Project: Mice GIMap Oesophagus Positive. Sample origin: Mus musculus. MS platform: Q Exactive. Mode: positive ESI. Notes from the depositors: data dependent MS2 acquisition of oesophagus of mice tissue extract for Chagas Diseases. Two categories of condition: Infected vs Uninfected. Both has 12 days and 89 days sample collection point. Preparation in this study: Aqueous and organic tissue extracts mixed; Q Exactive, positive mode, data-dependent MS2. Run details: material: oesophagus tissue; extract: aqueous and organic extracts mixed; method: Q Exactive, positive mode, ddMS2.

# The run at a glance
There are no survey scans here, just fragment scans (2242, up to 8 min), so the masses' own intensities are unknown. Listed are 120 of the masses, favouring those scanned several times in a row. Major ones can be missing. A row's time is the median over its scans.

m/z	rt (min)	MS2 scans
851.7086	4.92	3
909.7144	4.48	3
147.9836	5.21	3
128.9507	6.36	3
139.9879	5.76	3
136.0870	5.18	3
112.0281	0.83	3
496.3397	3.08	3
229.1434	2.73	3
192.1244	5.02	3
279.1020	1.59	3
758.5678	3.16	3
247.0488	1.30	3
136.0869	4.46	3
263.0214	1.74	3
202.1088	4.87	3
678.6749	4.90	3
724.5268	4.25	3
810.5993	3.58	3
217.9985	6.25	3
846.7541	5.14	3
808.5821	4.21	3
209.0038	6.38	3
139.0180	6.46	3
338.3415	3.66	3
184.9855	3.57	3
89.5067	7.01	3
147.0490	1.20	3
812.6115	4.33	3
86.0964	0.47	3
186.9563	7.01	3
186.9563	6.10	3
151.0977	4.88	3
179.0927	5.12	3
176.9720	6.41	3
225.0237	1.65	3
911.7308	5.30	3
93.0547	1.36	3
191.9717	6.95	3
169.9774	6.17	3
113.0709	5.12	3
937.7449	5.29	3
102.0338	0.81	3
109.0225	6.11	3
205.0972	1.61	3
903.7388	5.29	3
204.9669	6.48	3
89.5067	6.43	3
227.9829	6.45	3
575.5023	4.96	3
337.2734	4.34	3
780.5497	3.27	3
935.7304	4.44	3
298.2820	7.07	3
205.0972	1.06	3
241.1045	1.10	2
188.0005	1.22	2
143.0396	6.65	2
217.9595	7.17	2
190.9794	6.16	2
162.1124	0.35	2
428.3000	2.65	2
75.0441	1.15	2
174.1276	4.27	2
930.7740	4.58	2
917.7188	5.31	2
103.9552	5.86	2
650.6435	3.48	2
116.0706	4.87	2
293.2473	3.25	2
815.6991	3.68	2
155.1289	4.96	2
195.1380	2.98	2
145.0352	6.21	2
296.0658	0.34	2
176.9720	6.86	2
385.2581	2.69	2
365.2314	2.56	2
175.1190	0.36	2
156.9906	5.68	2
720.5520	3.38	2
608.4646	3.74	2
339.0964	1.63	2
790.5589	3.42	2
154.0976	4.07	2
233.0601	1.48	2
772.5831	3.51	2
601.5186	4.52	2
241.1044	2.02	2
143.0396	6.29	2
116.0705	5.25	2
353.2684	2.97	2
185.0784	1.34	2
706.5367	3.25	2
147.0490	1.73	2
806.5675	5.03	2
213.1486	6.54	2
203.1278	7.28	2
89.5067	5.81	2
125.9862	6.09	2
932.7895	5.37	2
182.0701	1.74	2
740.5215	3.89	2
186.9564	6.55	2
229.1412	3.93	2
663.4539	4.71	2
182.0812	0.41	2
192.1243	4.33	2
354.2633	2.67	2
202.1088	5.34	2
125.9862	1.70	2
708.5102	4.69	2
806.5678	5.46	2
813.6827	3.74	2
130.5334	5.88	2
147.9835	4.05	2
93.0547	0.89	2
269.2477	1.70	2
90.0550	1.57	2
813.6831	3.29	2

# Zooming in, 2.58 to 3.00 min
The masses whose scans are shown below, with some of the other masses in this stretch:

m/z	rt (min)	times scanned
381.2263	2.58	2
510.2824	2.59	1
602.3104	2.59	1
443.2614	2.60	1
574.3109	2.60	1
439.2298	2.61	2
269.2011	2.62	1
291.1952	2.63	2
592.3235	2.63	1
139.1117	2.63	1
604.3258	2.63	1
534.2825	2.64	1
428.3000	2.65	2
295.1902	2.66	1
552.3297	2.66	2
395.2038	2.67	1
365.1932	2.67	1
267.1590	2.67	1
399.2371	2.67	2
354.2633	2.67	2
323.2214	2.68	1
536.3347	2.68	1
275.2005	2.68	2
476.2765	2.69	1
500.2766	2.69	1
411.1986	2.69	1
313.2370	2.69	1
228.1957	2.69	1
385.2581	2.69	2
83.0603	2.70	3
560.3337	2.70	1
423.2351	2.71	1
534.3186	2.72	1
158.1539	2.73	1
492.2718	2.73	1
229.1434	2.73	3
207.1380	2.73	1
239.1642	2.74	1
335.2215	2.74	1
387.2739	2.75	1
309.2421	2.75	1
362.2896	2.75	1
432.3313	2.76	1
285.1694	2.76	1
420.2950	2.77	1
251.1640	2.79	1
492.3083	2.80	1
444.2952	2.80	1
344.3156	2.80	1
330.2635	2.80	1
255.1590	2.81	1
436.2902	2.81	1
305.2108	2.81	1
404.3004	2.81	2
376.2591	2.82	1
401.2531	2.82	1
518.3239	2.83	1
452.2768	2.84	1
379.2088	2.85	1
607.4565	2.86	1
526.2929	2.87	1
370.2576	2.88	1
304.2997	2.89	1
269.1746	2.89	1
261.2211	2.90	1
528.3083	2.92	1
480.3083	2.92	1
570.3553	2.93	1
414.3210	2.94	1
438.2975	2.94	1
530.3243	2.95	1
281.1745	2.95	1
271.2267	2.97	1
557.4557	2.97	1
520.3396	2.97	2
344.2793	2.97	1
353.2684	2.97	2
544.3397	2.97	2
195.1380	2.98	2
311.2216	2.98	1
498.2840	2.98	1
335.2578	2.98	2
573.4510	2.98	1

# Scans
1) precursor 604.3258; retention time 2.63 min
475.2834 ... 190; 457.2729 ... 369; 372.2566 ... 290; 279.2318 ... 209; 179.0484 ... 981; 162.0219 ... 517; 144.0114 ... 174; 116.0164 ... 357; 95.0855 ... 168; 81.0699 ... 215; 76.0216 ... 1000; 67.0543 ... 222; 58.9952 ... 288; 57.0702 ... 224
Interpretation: Likely formula C28H49N3O9S ([M+H]+, ion C28H50N3O9S+). Class: Carboxylic acids and derivatives.
Peak assignments: 475.2834 C23H43N2O6S+ (C5H7NO3 lost) | 457.2729 C23H41N2O5S+ (C5H9NO4 lost) | 372.2566 C20H38NO3S+ | 279.2318 C18H31O2+ | 162.0219 C5H8NO3S+ | 144.0114 C5H6NO2S+ | 116.0164 C4H6NOS+ | 95.0855 C7H11+ | 81.0699 C6H9+ | 76.0216 C2H6NS+ | 67.0543 C5H7+ | 58.9952 C2H3S+ | 57.0702 C4H9+

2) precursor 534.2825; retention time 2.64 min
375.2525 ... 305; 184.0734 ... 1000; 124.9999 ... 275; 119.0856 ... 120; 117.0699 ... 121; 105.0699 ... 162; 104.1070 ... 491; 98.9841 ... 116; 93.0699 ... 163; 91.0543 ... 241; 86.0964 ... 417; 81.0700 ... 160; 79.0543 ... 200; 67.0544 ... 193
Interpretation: Ranked ion formulas (unconfirmed): C25H45NO9P+, score 0.86; C30H41NNaO6+, score 0.10. Top candidate: [M+H]+ of C25H44NO9P. Under C25H45NO9P+: assigned ions: 375.2525 C23H35O4+, 184.0734 C5H15NO4P+, 124.9999 C2H6O4P+, 119.0856 C9H11+, 117.0699 C9H9+, 105.0699 C8H9+, 104.1070 C5H14NO+, 98.9841 H4O4P+, 93.0699 C7H9+, 91.0543 C7H7+, 86.0964 C5H12N+, 81.0700 C6H9+, 79.0543 C6H7+, 67.0544 C5H7+. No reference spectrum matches.

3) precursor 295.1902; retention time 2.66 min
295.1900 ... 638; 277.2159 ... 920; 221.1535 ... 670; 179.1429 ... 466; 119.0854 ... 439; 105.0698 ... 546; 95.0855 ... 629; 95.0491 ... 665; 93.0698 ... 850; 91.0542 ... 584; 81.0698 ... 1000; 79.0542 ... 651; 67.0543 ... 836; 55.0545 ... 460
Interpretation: By mass alone: 119.0854 C9H11+, 105.0698 C8H9+, 95.0855 C7H11+, 95.0491 C6H7O+, 93.0698 C7H9+, 91.0542 C7H7+, 81.0698 C6H9+, 79.0542 C6H7+, 67.0543 C5H7+, 55.0545 C4H7+. No confident formula. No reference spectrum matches.

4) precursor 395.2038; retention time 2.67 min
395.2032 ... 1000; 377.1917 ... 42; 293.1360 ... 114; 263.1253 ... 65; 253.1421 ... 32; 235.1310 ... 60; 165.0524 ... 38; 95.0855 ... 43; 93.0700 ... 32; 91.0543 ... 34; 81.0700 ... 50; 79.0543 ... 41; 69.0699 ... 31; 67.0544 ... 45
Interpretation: Ion formula probably C19H32NaO7+.
Peak assignments: 395.2032 precursor | 293.1360 C14H22NaO5+ (C5H10O2 lost) | 263.1253 C13H20NaO4+ (C6H12O3 lost) | 253.1421 C12H22NaO4+ (C7H10O3 lost) | 235.1310 C12H20NaO3+ (C7H12O4 lost) | 165.0524 C7H10NaO3+ | 95.0855 C7H11+ | 93.0700 C7H9+ | 91.0543 C7H7+ | 81.0700 C6H9+ | 79.0543 C6H7+ | 69.0699 C5H9+ | 67.0544 C5H7+

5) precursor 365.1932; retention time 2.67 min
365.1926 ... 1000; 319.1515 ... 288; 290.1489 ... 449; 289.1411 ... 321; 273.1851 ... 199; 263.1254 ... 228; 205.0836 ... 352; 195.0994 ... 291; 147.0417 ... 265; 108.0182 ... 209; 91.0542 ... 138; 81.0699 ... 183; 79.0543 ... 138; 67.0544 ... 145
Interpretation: Likely formula C18H30O6 ([M+Na]+, ion C18H30NaO6+).
Peak assignments: 365.1926 precursor | 319.1515 C16H24NaO5+ (C2H6O lost) | 290.1489 C15H23NaO4+• | 289.1411 C15H22NaO4+ (C3H8O2 lost) | 273.1851 C18H25O2+ | 263.1254 C13H20NaO4+ (C5H10O2 lost) | 205.0836 C10H14NaO3+ (C8H16O3 lost) | 195.0994 C9H16NaO3+ (C9H14O3 lost) | 147.0417 C7H8NaO2+ | 91.0542 C7H7+ | 81.0699 C6H9+ | 79.0543 C6H7+ | 67.0544 C5H7+

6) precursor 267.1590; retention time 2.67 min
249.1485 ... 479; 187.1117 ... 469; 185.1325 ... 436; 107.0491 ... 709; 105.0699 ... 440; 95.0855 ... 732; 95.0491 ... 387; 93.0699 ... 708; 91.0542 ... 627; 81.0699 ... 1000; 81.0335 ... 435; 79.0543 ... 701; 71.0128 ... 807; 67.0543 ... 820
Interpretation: Ion formula C15H23O4+; adduct and structure open.
Peak assignments: 249.1485 C15H21O3+ (H2O lost) | 187.1117 C13H15O+ | 185.1325 C14H17+ | 107.0491 C7H7O+ (C8H16O3 lost) | 105.0699 C8H9+ (C7H14O4 lost) | 95.0855 C7H11+ (C8H12O4 lost) | 95.0491 C6H7O+ (C9H16O3 lost) | 93.0699 C7H9+ (C8H14O4 lost) | 91.0542 C7H7+ (C8H16O4 lost) | 81.0699 C6H9+ (C9H14O4 lost) | 81.0335 C5H5O+ (C10H18O3 lost) | 79.0543 C6H7+ (C9H16O4 lost) | 71.0128 C3H3O2+ (C12H20O2 lost) | 67.0543 C5H7+

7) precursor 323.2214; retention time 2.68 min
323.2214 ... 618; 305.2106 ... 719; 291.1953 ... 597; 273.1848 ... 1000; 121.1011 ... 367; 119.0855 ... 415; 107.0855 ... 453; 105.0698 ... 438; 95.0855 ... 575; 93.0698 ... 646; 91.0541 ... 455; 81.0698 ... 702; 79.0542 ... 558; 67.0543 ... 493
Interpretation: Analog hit: FA 18:3;O2 | [M+H-H2O]+ | delta +30.0106 | +CH2O. Ion formula C19H31O4+. The formula is firmer than the structure.
Peak assignments: 323.2214 precursor | 305.2106 C19H29O3+ (H2O lost) | 121.1011 C9H13+ | 119.0855 C9H11+ | 107.0855 C8H11+ | 105.0698 C8H9+ | 95.0855 C7H11+ | 93.0698 C7H9+ | 91.0541 C7H7+ | 81.0698 C6H9+ | 79.0542 C6H7+ | 67.0543 C5H7+

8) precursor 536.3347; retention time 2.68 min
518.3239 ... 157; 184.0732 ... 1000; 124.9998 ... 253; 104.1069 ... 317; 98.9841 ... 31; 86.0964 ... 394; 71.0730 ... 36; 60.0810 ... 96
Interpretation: A weak lead: LPC 18:2;O, C26H50NO8P, [M+H]+.
Peak assignments: 518.3239 C26H49NO7P+ (H2O lost) | 184.0732 C5H15NO4P+ | 124.9998 C2H6O4P+ | 104.1069 C5H14NO+ | 86.0964 C5H12N+ | 60.0810 C3H10N+

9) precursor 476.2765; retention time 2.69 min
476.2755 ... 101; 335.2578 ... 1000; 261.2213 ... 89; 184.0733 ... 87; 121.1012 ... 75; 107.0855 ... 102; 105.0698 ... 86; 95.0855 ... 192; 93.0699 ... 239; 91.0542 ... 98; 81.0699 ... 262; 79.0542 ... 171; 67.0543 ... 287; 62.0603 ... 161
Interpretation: Ion formula C23H43NO7P+; adduct and structure open.
Peak assignments: 476.2755 precursor | 335.2578 C21H35O3+ (C2H8NO4P lost) | 261.2213 C18H29O+ | 184.0733 C5H15NO4P+ | 121.1012 C9H13+ | 107.0855 C8H11+ | 105.0698 C8H9+ | 95.0855 C7H11+ | 93.0699 C7H9+ | 91.0542 C7H7+ | 81.0699 C6H9+ | 79.0542 C6H7+ | 67.0543 C5H7+ | 62.0603 C2H8NO+

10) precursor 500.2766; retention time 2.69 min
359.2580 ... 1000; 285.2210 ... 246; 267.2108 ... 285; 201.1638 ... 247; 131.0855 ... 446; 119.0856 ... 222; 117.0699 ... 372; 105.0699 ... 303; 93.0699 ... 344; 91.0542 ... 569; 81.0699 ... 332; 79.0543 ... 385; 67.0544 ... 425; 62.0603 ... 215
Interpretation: LPE 20:5, C25H42NO7P, [M+H]+; lysophosphatidylethanolamine by its class-specific fragments.
Peak assignments: 359.2580 C23H35O3+ (C2H8NO4P lost) | 285.2210 C20H29O+ | 267.2108 C20H27+ | 201.1638 C15H21+ | 131.0855 C10H11+ | 119.0856 C9H11+ | 117.0699 C9H9+ | 105.0699 C8H9+ | 93.0699 C7H9+ | 91.0542 C7H7+ | 81.0699 C6H9+ | 79.0543 C6H7+ | 67.0544 C5H7+ | 62.0603 C2H8NO+

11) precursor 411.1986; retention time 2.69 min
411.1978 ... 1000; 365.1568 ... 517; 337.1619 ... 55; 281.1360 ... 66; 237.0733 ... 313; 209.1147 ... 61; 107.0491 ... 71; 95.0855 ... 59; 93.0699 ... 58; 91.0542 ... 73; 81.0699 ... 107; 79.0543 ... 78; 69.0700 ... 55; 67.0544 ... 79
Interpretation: Likely formula C19H32O8 ([M+Na]+, ion C19H32NaO8+).
Peak assignments: 411.1978 precursor | 365.1568 C17H26NaO7+ (C2H6O lost) | 337.1619 C16H26NaO6+ (C3H6O2 lost) | 281.1360 C13H22NaO5+ (C6H10O3 lost) | 237.0733 C10H14NaO5+ (C9H18O3 lost) | 209.1147 C10H18NaO3+ | 107.0491 C7H7O+ | 95.0855 C7H11+ | 93.0699 C7H9+ | 91.0542 C7H7+ | 81.0699 C6H9+ | 79.0543 C6H7+ | 69.0700 C5H9+ | 67.0544 C5H7+

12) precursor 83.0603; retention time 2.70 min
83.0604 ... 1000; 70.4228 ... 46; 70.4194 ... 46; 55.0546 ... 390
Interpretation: Ion formula C4H7N2+; adduct and structure open. A better scan would help confirm this.

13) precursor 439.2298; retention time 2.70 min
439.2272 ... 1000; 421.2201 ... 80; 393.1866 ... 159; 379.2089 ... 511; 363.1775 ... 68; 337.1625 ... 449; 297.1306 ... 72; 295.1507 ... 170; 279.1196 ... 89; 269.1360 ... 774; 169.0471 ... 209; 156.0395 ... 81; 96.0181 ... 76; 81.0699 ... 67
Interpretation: Mass differences fit H2O to 421.2201, C2H4O2 to 379.2089. Ranked ion formulas (unconfirmed): C21H36NaO8+, score 0.57. Top candidate: [M+Na]+ of C21H36O8. Under C21H36NaO8+: peaks explained: 421.2201 C21H34NaO7+, 379.2089 C19H32NaO6+, 363.1775 C18H28NaO6+, 337.1625 C16H26NaO6+, 297.1306 C13H22NaO6+, 295.1507 C14H24NaO5+, 279.1196 C13H20NaO5+, 269.1360 C12H22NaO5+, 169.0471 C6H10NaO4+, 81.0699 C6H9+. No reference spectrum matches.

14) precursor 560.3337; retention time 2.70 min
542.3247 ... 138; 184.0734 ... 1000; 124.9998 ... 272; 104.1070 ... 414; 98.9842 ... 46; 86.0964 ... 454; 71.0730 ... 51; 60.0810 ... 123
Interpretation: Likely formula C28H50NO8P ([M+H]+, ion C28H51NO8P+). Class: Glycerophospholipids.
Peak assignments: 542.3247 C28H49NO7P+ (H2O lost) | 184.0734 C5H15NO4P+ | 124.9998 C2H6O4P+ | 104.1070 C5H14NO+ | 98.9842 H4O4P+ | 86.0964 C5H12N+ | 60.0810 C3H10N+

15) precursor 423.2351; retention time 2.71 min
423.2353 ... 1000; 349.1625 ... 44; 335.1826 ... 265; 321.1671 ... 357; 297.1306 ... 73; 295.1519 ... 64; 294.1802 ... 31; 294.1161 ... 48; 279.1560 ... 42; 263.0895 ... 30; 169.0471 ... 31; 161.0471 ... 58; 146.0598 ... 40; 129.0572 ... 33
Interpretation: No confident formula. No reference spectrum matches.

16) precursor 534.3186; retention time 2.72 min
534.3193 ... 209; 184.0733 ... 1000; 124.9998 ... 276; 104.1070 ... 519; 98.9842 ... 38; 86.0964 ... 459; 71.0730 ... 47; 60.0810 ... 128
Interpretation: Likely the lipid PC 18:2 (C26H48NO8P, [M+H]+).
Peak assignments: 534.3193 precursor | 184.0733 C5H15NO4P+ | 124.9998 C2H6O4P+ | 104.1070 C5H14NO+ | 86.0964 C5H12N+ | 60.0810 C3H10N+

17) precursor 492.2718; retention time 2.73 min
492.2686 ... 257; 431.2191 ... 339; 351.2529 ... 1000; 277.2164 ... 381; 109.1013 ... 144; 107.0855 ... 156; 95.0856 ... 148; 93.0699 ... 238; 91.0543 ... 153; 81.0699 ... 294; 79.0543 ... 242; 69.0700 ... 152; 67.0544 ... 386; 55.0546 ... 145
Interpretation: Ion formula probably C23H43NO8P+.
Peak assignments: 492.2686 precursor | 431.2191 C21H36O7P+ (C2H7NO lost) | 351.2529 C21H35O4+ (C2H8NO4P lost) | 277.2164 C18H29O2+ | 109.1013 C8H13+ | 107.0855 C8H11+ | 95.0856 C7H11+ | 93.0699 C7H9+ | 91.0543 C7H7+ | 81.0699 C6H9+ | 79.0543 C6H7+ | 69.0700 C5H9+ | 67.0544 C5H7+ | 55.0546 C4H7+

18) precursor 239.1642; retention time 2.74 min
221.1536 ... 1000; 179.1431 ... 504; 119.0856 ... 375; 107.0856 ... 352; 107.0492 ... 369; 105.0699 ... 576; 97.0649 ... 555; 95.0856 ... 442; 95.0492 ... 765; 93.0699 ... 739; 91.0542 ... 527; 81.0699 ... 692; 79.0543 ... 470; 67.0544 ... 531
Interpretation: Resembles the [M+H-2H2O]+ spectrum of FA 18:2;O3 (m/z 293.2111); the precursor differs by -C4H6. That gives C14H23O3+. The formula is firmer than the structure.
Peak assignments: 221.1536 C14H21O2+ (H2O lost) | 119.0856 C9H11+ (C5H12O3 lost) | 107.0856 C8H11+ (C6H12O3 lost) | 107.0492 C7H7O+ (C7H16O2 lost) | 105.0699 C8H9+ (C6H14O3 lost) | 97.0649 C6H9O+ (C8H14O2 lost) | 95.0856 C7H11+ (C7H12O3 lost) | 95.0492 C6H7O+ (C8H16O2 lost) | 93.0699 C7H9+ (C7H14O3 lost) | 91.0542 C7H7+ (C7H16O3 lost) | 81.0699 C6H9+ (C8H14O3 lost) | 79.0543 C6H7+ (C8H16O3 lost) | 67.0544 C5H7+ (C9H16O3 lost)

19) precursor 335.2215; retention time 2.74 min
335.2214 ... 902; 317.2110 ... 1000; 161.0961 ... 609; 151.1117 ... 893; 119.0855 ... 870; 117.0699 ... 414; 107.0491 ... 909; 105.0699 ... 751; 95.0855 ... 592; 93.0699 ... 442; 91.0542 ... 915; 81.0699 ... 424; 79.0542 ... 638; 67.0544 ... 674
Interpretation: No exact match. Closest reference: Prostaglandin A1, CCCCCC(O)C=CC1C=CC(=O)C1CCCCCCC(=O)O ([M+H-H2O]+ 319.2268), shifted by +15.9949 (+O). That gives C20H31O4+. The scaffold is a hypothesis.
Peak assignments: 335.2214 precursor | 317.2110 C20H29O3+ (H2O lost) | 161.0961 C11H13O+ (C9H18O3 lost) | 119.0855 C9H11+ | 117.0699 C9H9+ | 107.0491 C7H7O+ | 105.0699 C8H9+ | 95.0855 C7H11+ | 93.0699 C7H9+ | 91.0542 C7H7+ | 81.0699 C6H9+ | 79.0542 C6H7+ | 67.0544 C5H7+

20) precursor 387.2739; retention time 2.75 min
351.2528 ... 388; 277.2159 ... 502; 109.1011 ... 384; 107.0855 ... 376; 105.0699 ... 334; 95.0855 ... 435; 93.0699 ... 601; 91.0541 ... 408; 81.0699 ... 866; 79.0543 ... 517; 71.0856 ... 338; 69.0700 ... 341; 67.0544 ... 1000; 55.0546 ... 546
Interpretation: Likely formula C21H38O6 ([M+H]+, ion C21H39O6+).
Peak assignments: 351.2528 C21H35O4+ (2 H2O lost) | 277.2159 C18H29O2+ | 109.1011 C8H13+ | 107.0855 C8H11+ | 105.0699 C8H9+ | 95.0855 C7H11+ | 93.0699 C7H9+ | 91.0541 C7H7+ | 81.0699 C6H9+ | 79.0543 C6H7+ | 71.0856 C5H11+ | 69.0700 C5H9+ | 67.0544 C5H7+ | 55.0546 C4H7+

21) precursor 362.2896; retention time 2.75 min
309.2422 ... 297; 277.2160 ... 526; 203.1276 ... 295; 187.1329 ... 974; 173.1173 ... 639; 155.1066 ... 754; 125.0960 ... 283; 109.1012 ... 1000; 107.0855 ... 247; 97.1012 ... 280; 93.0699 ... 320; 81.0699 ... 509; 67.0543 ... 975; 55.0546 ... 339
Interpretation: Likely formula C19H36O5 ([M+NH4]+, ion C19H40NO5+). Class: Fatty Acyls.
Peak assignments: 309.2422 C19H33O3+ (2 H2O + NH3 lost) | 277.2160 C18H29O2+ | 203.1276 C10H19O4+ (C9H21NO lost) | 187.1329 C10H19O3+ (C9H21NO2 lost) | 173.1173 C9H17O3+ (C10H23NO2 lost) | 155.1066 C9H15O2+ | 125.0960 C8H13O+ | 109.1012 C8H13+ | 107.0855 C8H11+ | 97.1012 C7H13+ | 93.0699 C7H9+ | 81.0699 C6H9+ | 67.0543 C5H7+ | 55.0546 C4H7+

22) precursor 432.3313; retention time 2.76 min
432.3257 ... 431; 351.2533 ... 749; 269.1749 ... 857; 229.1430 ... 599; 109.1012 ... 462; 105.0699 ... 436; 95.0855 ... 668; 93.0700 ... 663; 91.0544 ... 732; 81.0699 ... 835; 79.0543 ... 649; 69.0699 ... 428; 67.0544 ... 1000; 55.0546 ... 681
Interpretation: Ranked ion formulas (unconfirmed): C23H46NO6+, score 0.53. Under C23H46NO6+: assigned product ions: 351.2533 C21H35O4+, 229.1430 C12H21O4+, 109.1012 C8H13+, 105.0699 C8H9+, 95.0855 C7H11+, 93.0700 C7H9+, 91.0544 C7H7+, 81.0699 C6H9+, 79.0543 C6H7+, 69.0699 C5H9+, 67.0544 C5H7+, 55.0546 C4H7+. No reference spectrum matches.

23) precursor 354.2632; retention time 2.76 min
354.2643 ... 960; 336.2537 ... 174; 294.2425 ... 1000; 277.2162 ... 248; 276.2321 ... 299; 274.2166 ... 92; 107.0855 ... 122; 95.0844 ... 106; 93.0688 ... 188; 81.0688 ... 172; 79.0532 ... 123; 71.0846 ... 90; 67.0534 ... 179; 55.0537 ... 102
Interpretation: Ion formula C20H36NO4+; adduct and structure open.
Peak assignments: 354.2643 precursor | 336.2537 C20H34NO3+ (H2O lost) | 294.2425 C18H32NO2+ (C2H4O2 lost) | 277.2162 C18H29O2+ (C2H7NO2 lost) | 276.2321 C18H30NO+ (C2H6O3 lost) | 274.2166 C18H28NO+ | 107.0855 C8H11+ | 71.0846 C5H11+ | 67.0534 C5H7+ | 55.0537 C4H7+

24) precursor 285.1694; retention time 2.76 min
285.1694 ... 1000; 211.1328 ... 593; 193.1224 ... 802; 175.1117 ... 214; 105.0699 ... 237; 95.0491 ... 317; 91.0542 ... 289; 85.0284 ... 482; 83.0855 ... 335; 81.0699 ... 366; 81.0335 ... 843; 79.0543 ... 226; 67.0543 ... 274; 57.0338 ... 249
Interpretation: Ion formula C15H25O5+; adduct and structure open.
Peak assignments: 285.1694 precursor | 211.1328 C12H19O3+ (C3H6O2 lost) | 193.1224 C12H17O2+ (C3H8O3 lost) | 175.1117 C12H15O+ | 105.0699 C8H9+ (C7H16O5 lost) | 95.0491 C6H7O+ (C9H18O4 lost) | 91.0542 C7H7+ (C8H18O5 lost) | 85.0284 C4H5O2+ | 83.0855 C6H11+ | 81.0699 C6H9+ | 81.0335 C5H5O+ | 79.0543 C6H7+ | 67.0543 C5H7+ | 57.0338 C3H5O+

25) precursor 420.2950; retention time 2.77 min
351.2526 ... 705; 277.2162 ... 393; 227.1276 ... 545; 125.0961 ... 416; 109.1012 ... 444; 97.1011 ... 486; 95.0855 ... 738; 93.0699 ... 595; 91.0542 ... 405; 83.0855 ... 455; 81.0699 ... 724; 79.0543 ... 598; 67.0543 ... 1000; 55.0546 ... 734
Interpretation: Ion formula probably C21H42NO7+.
Peak assignments: 277.2162 C18H29O2+ | 227.1276 C12H19O4+ | 125.0961 C8H13O+ | 109.1012 C8H13+ | 97.1011 C7H13+ | 95.0855 C7H11+ | 93.0699 C7H9+ | 91.0542 C7H7+ | 83.0855 C6H11+ | 81.0699 C6H9+ | 79.0543 C6H7+ | 67.0543 C5H7+ | 55.0546 C4H7+

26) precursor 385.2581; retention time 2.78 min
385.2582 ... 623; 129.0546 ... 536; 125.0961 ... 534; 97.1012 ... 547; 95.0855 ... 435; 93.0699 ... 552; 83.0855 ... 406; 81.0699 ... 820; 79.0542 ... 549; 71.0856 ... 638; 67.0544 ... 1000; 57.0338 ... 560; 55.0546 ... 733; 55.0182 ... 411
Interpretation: Ion formula C21H37O6+; adduct and structure open.
Peak assignments: 385.2582 precursor | 129.0546 C6H9O3+ | 125.0961 C8H13O+ | 97.1012 C7H13+ | 95.0855 C7H11+ | 93.0699 C7H9+ | 83.0855 C6H11+ | 81.0699 C6H9+ | 79.0542 C6H7+ | 71.0856 C5H11+ | 67.0544 C5H7+ | 57.0338 C3H5O+ | 55.0546 C4H7+ | 55.0182 C3H3O+

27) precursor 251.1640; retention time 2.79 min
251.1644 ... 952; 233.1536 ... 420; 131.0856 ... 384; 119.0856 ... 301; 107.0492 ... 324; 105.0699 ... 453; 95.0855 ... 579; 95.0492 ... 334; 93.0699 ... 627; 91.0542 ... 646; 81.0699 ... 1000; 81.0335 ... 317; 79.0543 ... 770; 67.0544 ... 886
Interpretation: Ion formula C15H23O3+; adduct and structure open.
Peak assignments: 251.1644 precursor | 233.1536 C15H21O2+ (H2O lost) | 131.0856 C10H11+ (C5H12O3 lost) | 119.0856 C9H11+ (C6H12O3 lost) | 107.0492 C7H7O+ (C8H16O2 lost) | 105.0699 C8H9+ (C7H14O3 lost) | 95.0855 C7H11+ (C8H12O3 lost) | 95.0492 C6H7O+ (C9H16O2 lost) | 93.0699 C7H9+ (C8H14O3 lost) | 91.0542 C7H7+ (C8H16O3 lost) | 81.0699 C6H9+ (C9H14O3 lost) | 81.0335 C5H5O+ (C10H18O2 lost) | 79.0543 C6H7+ (C9H16O3 lost) | 67.0544 C5H7+ (C10H16O3 lost)

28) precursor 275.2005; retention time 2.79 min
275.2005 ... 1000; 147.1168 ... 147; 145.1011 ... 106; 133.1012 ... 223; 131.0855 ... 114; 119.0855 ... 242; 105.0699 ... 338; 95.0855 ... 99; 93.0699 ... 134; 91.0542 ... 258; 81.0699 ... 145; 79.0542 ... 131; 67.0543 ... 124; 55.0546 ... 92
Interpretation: Ion formula C18H27O2+; adduct and structure open. Class: Fatty Acyls.
Peak assignments: 275.2005 precursor | 147.1168 C11H15+ (C7H12O2 lost) | 145.1011 C11H13+ (C7H14O2 lost) | 133.1012 C10H13+ (C8H14O2 lost) | 131.0855 C10H11+ (C8H16O2 lost) | 119.0855 C9H11+ (C9H16O2 lost) | 105.0699 C8H9+ (C10H18O2 lost) | 95.0855 C7H11+ (C11H16O2 lost) | 93.0699 C7H9+ (C11H18O2 lost) | 91.0542 C7H7+ (C11H20O2 lost) | 81.0699 C6H9+ (C12H18O2 lost) | 79.0542 C6H7+ (C12H20O2 lost) | 67.0543 C5H7+ | 55.0546 C4H7+

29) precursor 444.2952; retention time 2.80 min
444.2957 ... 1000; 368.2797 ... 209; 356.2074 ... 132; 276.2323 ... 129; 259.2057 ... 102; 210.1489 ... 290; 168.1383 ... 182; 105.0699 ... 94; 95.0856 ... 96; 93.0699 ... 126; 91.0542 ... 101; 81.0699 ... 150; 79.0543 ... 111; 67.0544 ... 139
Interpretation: Ranked ion formulas (unconfirmed): C23H42NO7+, score 0.87. Under C23H42NO7+: assigned ions: 368.2797 C21H38NO4+, 356.2074 C18H30NO6+, 276.2323 C18H30NO+, 210.1489 C12H20NO2+, 168.1383 C10H18NO+, 105.0699 C8H9+, 95.0856 C7H11+, 93.0699 C7H9+, 91.0542 C7H7+, 81.0699 C6H9+, 79.0543 C6H7+, 67.0544 C5H7+. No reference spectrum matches.

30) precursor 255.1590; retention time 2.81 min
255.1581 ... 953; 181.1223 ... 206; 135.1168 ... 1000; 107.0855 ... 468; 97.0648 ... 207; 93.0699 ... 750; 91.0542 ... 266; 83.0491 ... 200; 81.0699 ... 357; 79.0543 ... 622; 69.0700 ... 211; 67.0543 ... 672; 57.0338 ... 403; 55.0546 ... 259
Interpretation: Likely formula C14H22O4 ([M+H]+, ion C14H23O4+).
Peak assignments: 255.1581 precursor | 181.1223 C11H17O2+ (C3H6O2 lost) | 135.1168 C10H15+ (C4H8O4 lost) | 107.0855 C8H11+ (C6H12O4 lost) | 97.0648 C6H9O+ (C8H14O3 lost) | 93.0699 C7H9+ (C7H14O4 lost) | 91.0542 C7H7+ (C7H16O4 lost) | 83.0491 C5H7O+ (C9H16O3 lost) | 81.0699 C6H9+ (C8H14O4 lost) | 79.0543 C6H7+ (C8H16O4 lost) | 69.0700 C5H9+ (C9H14O4 lost) | 67.0543 C5H7+ (C9H16O4 lost) | 57.0338 C3H5O+ (C11H18O3 lost) | 55.0546 C4H7+

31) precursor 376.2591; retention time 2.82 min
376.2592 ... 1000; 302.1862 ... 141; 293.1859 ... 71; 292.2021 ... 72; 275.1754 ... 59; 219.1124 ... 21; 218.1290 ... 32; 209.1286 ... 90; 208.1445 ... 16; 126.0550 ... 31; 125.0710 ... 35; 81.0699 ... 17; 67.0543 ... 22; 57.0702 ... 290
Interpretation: [M+H]+ of C21H33N3O3, probably CC(C)(C)C(=O)Nc1cc(NC(=O)C(C)(C)C)cc(NC(=O)C(C)(C)C)c1.
Candidates for C21H33N3O3 [M+H]+, with the chance of each: CC(C)(C)C(=O)Nc1cc(NC(=O)C(C)(C)C)cc(NC(=O)C(C)(C)C)c1 0.73 | none of these 0.27
Peak assignments: 376.2592 precursor | 302.1862 C17H24N3O2+ (C4H10O lost) | 293.1859 C16H25N2O3+ (C5H9N lost) | 292.2021 C16H26N3O2+ (piece *Nc1cc(NC(=O)C(C)(C)C)cc(NC(=O)C(C)(C)C)c1) | 275.1754 C16H23N2O2+ (piece *c1cc(NC(=O)C(C)(C)C)cc(NC(=O)C(C)(C)C)c1) | 219.1124 C12H15N2O2+ (C9H19NO lost) | 218.1290 C12H16N3O+ (C9H18O2 lost) | 209.1286 C11H17N2O2+ (C10H17NO lost) | 208.1445 C11H18N3O+ (C10H16O2 lost) | 126.0550 C6H8NO2+ | 125.0710 C6H9N2O+ | 81.0699 C6H9+ | 67.0543 C5H7+ | 57.0702 C4H9+ (piece *C(C)(C)C)

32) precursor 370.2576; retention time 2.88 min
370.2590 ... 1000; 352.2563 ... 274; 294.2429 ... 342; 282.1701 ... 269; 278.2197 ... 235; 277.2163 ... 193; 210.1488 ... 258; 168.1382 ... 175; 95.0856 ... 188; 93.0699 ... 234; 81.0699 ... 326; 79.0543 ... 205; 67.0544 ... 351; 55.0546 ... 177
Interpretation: Ion formula probably C20H36NO5+.
Peak assignments: 370.2590 precursor | 294.2429 C18H32NO2+ (C2H4O3 lost) | 282.1701 C15H24NO4+ (C5H12O lost) | 277.2163 C18H29O2+ (C2H7NO3 lost) | 210.1488 C12H20NO2+ (C8H16O3 lost) | 168.1382 C10H18NO+ | 95.0856 C7H11+ | 93.0699 C7H9+ | 81.0699 C6H9+ | 79.0543 C6H7+ | 67.0544 C5H7+ | 55.0546 C4H7+

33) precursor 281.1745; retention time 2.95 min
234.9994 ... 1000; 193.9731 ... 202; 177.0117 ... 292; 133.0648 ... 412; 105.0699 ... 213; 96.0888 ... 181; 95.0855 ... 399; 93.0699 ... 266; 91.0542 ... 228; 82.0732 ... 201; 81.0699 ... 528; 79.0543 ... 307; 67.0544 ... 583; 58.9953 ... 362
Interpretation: Ion formula C16H25O4+; adduct and structure open.
Candidates for C16H24O4 [M+H]+, with the chance of each: CC1CCCC=CC2CC(O)CC2C(O)C=CC(=O)O1 0.11 | none of these 0.89
Peak assignments: 133.0648 C9H9O+ (C7H16O3 lost) | 105.0699 C8H9+ (C8H16O4 lost) | 95.0855 C7H11+ (C9H14O4 lost) | 93.0699 C7H9+ (C9H16O4 lost) | 91.0542 C7H7+ (C9H18O4 lost) | 81.0699 C6H9+ | 79.0543 C6H7+ | 67.0544 C5H7+

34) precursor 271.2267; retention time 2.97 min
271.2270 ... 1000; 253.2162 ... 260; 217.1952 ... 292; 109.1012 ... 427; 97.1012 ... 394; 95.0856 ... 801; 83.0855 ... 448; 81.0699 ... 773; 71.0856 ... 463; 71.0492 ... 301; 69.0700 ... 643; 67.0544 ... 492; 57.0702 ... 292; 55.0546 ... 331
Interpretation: Ion formula C16H31O3+; adduct and structure open.
Peak assignments: 271.2270 precursor | 253.2162 C16H29O2+ (H2O lost) | 217.1952 C16H25+ (3 H2O lost) | 109.1012 C8H13+ (C8H18O3 lost) | 97.1012 C7H13+ (C9H18O3 lost) | 95.0856 C7H11+ (C9H20O3 lost) | 83.0855 C6H11+ (C10H20O3 lost) | 81.0699 C6H9+ (C10H22O3 lost) | 71.0856 C5H11+ | 71.0492 C4H7O+ | 69.0700 C5H9+ | 67.0544 C5H7+ | 57.0702 C4H9+ | 55.0546 C4H7+

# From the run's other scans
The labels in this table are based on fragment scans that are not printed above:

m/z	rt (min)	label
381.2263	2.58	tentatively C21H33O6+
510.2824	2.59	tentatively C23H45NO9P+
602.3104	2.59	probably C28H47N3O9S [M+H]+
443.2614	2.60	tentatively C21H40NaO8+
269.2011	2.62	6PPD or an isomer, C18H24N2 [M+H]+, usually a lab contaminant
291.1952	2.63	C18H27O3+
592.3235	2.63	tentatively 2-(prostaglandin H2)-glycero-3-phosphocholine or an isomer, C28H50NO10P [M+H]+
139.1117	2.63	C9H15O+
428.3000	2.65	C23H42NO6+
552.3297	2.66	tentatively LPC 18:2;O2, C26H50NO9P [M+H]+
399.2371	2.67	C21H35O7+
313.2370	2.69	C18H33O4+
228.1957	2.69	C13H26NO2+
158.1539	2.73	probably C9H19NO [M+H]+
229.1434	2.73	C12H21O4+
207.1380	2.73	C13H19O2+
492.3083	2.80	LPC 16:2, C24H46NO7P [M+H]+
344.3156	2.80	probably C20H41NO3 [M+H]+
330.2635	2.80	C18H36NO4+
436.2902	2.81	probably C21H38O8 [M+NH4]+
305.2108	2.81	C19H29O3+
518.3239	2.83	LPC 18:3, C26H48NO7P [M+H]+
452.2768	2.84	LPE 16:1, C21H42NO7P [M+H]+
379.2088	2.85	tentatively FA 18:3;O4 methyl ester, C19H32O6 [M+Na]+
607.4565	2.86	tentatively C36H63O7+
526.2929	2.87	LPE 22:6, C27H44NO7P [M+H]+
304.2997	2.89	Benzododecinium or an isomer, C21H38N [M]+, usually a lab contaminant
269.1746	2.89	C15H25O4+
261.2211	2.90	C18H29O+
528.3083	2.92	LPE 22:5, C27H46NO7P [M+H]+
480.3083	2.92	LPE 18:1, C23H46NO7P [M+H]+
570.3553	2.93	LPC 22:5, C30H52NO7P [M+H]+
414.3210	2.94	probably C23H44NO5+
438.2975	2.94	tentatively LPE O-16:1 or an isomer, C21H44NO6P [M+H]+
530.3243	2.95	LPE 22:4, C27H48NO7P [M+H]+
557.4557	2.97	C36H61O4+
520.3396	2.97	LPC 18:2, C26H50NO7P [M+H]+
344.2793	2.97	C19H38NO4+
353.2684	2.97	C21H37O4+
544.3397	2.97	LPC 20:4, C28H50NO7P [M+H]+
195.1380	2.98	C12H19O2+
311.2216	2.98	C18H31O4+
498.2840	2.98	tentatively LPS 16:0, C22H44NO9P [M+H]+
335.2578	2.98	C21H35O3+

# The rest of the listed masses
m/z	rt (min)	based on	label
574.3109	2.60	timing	probably [M+Na]+ of the molecule that gives 552.3297 (tentatively LPC 18:2;O2)
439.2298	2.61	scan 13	not assigned
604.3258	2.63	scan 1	probably C28H49N3O9S [M+H]+
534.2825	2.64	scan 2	not assigned
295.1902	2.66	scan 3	not assigned
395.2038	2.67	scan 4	tentatively C19H32NaO7+
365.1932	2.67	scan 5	probably C18H30O6 [M+Na]+
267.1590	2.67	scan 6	C15H23O4+
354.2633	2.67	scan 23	C20H36NO4+
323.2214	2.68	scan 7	C19H31O4+
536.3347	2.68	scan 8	tentatively LPC 18:2;O, C26H50NO8P [M+H]+
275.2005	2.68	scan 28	C18H27O2+
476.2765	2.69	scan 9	C23H43NO7P+
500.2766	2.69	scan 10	LPE 20:5, C25H42NO7P [M+H]+
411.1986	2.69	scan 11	probably C19H32O8 [M+Na]+
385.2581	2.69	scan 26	C21H37O6+
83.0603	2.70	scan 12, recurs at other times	probably C4H7N2+ (perhaps background, or a peak's tail)
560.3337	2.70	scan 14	probably C28H50NO8P [M+H]+
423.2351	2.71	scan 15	not assigned
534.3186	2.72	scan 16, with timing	likely PC 18:2, C26H48NO8P [M+H]+, though it may just be [M+H-H2O]+ of the molecule that gives 552.3297 (tentatively LPC 18:2;O2)
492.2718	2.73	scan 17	tentatively C23H43NO8P+
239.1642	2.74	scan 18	C14H23O3+
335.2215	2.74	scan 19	C20H31O4+
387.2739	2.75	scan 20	probably C21H38O6 [M+H]+
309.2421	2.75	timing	probably [M+H-2H2O]+ of the molecule that gives 362.2896 (C19H36O5)
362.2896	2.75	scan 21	probably C19H36O5 [M+NH4]+
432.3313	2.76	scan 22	not assigned
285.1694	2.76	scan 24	C15H25O5+
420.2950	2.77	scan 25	tentatively C21H42NO7+
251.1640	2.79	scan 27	C15H23O3+
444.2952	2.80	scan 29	not assigned
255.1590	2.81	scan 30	probably C14H22O4 [M+H]+
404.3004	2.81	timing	probably [M+NH4]+ of the molecule that gives 387.2739 (C21H38O6)
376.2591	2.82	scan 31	likely CC(C)(C)C(=O)Nc1cc(NC(=O)C(C)(C)C)cc(NC(=O)C(C)(C)C)c1, C21H33N3O3 [M+H]+, usually a lab contaminant
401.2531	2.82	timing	probably [M+H-H2O]+ of the molecule that gives 436.2902 (C21H38O8)
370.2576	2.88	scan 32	tentatively C20H36NO5+
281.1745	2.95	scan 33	C16H25O4+
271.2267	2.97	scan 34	C16H31O3+
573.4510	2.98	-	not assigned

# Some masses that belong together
- At 2.66 min, 2 masses probably come from one molecule, tentatively LPC 18:2;O2 (C26H50NO9P): 552.3297 [M+H]+ and 574.3109 [M+Na]+.
- At 2.75 min, 2 masses probably come from one molecule, C21H38O6: 387.2739 [M+H]+ and 404.3004 [M+NH4]+.
- At 2.75 min, 2 masses probably come from one molecule, C19H36O5: 362.2896 [M+NH4]+ and 309.2421 [M+H-2H2O]+.
- At 2.81 min, 2 masses probably come from one molecule, C21H38O8: 436.2902 [M+NH4]+ and 401.2531 [M+H-H2O]+.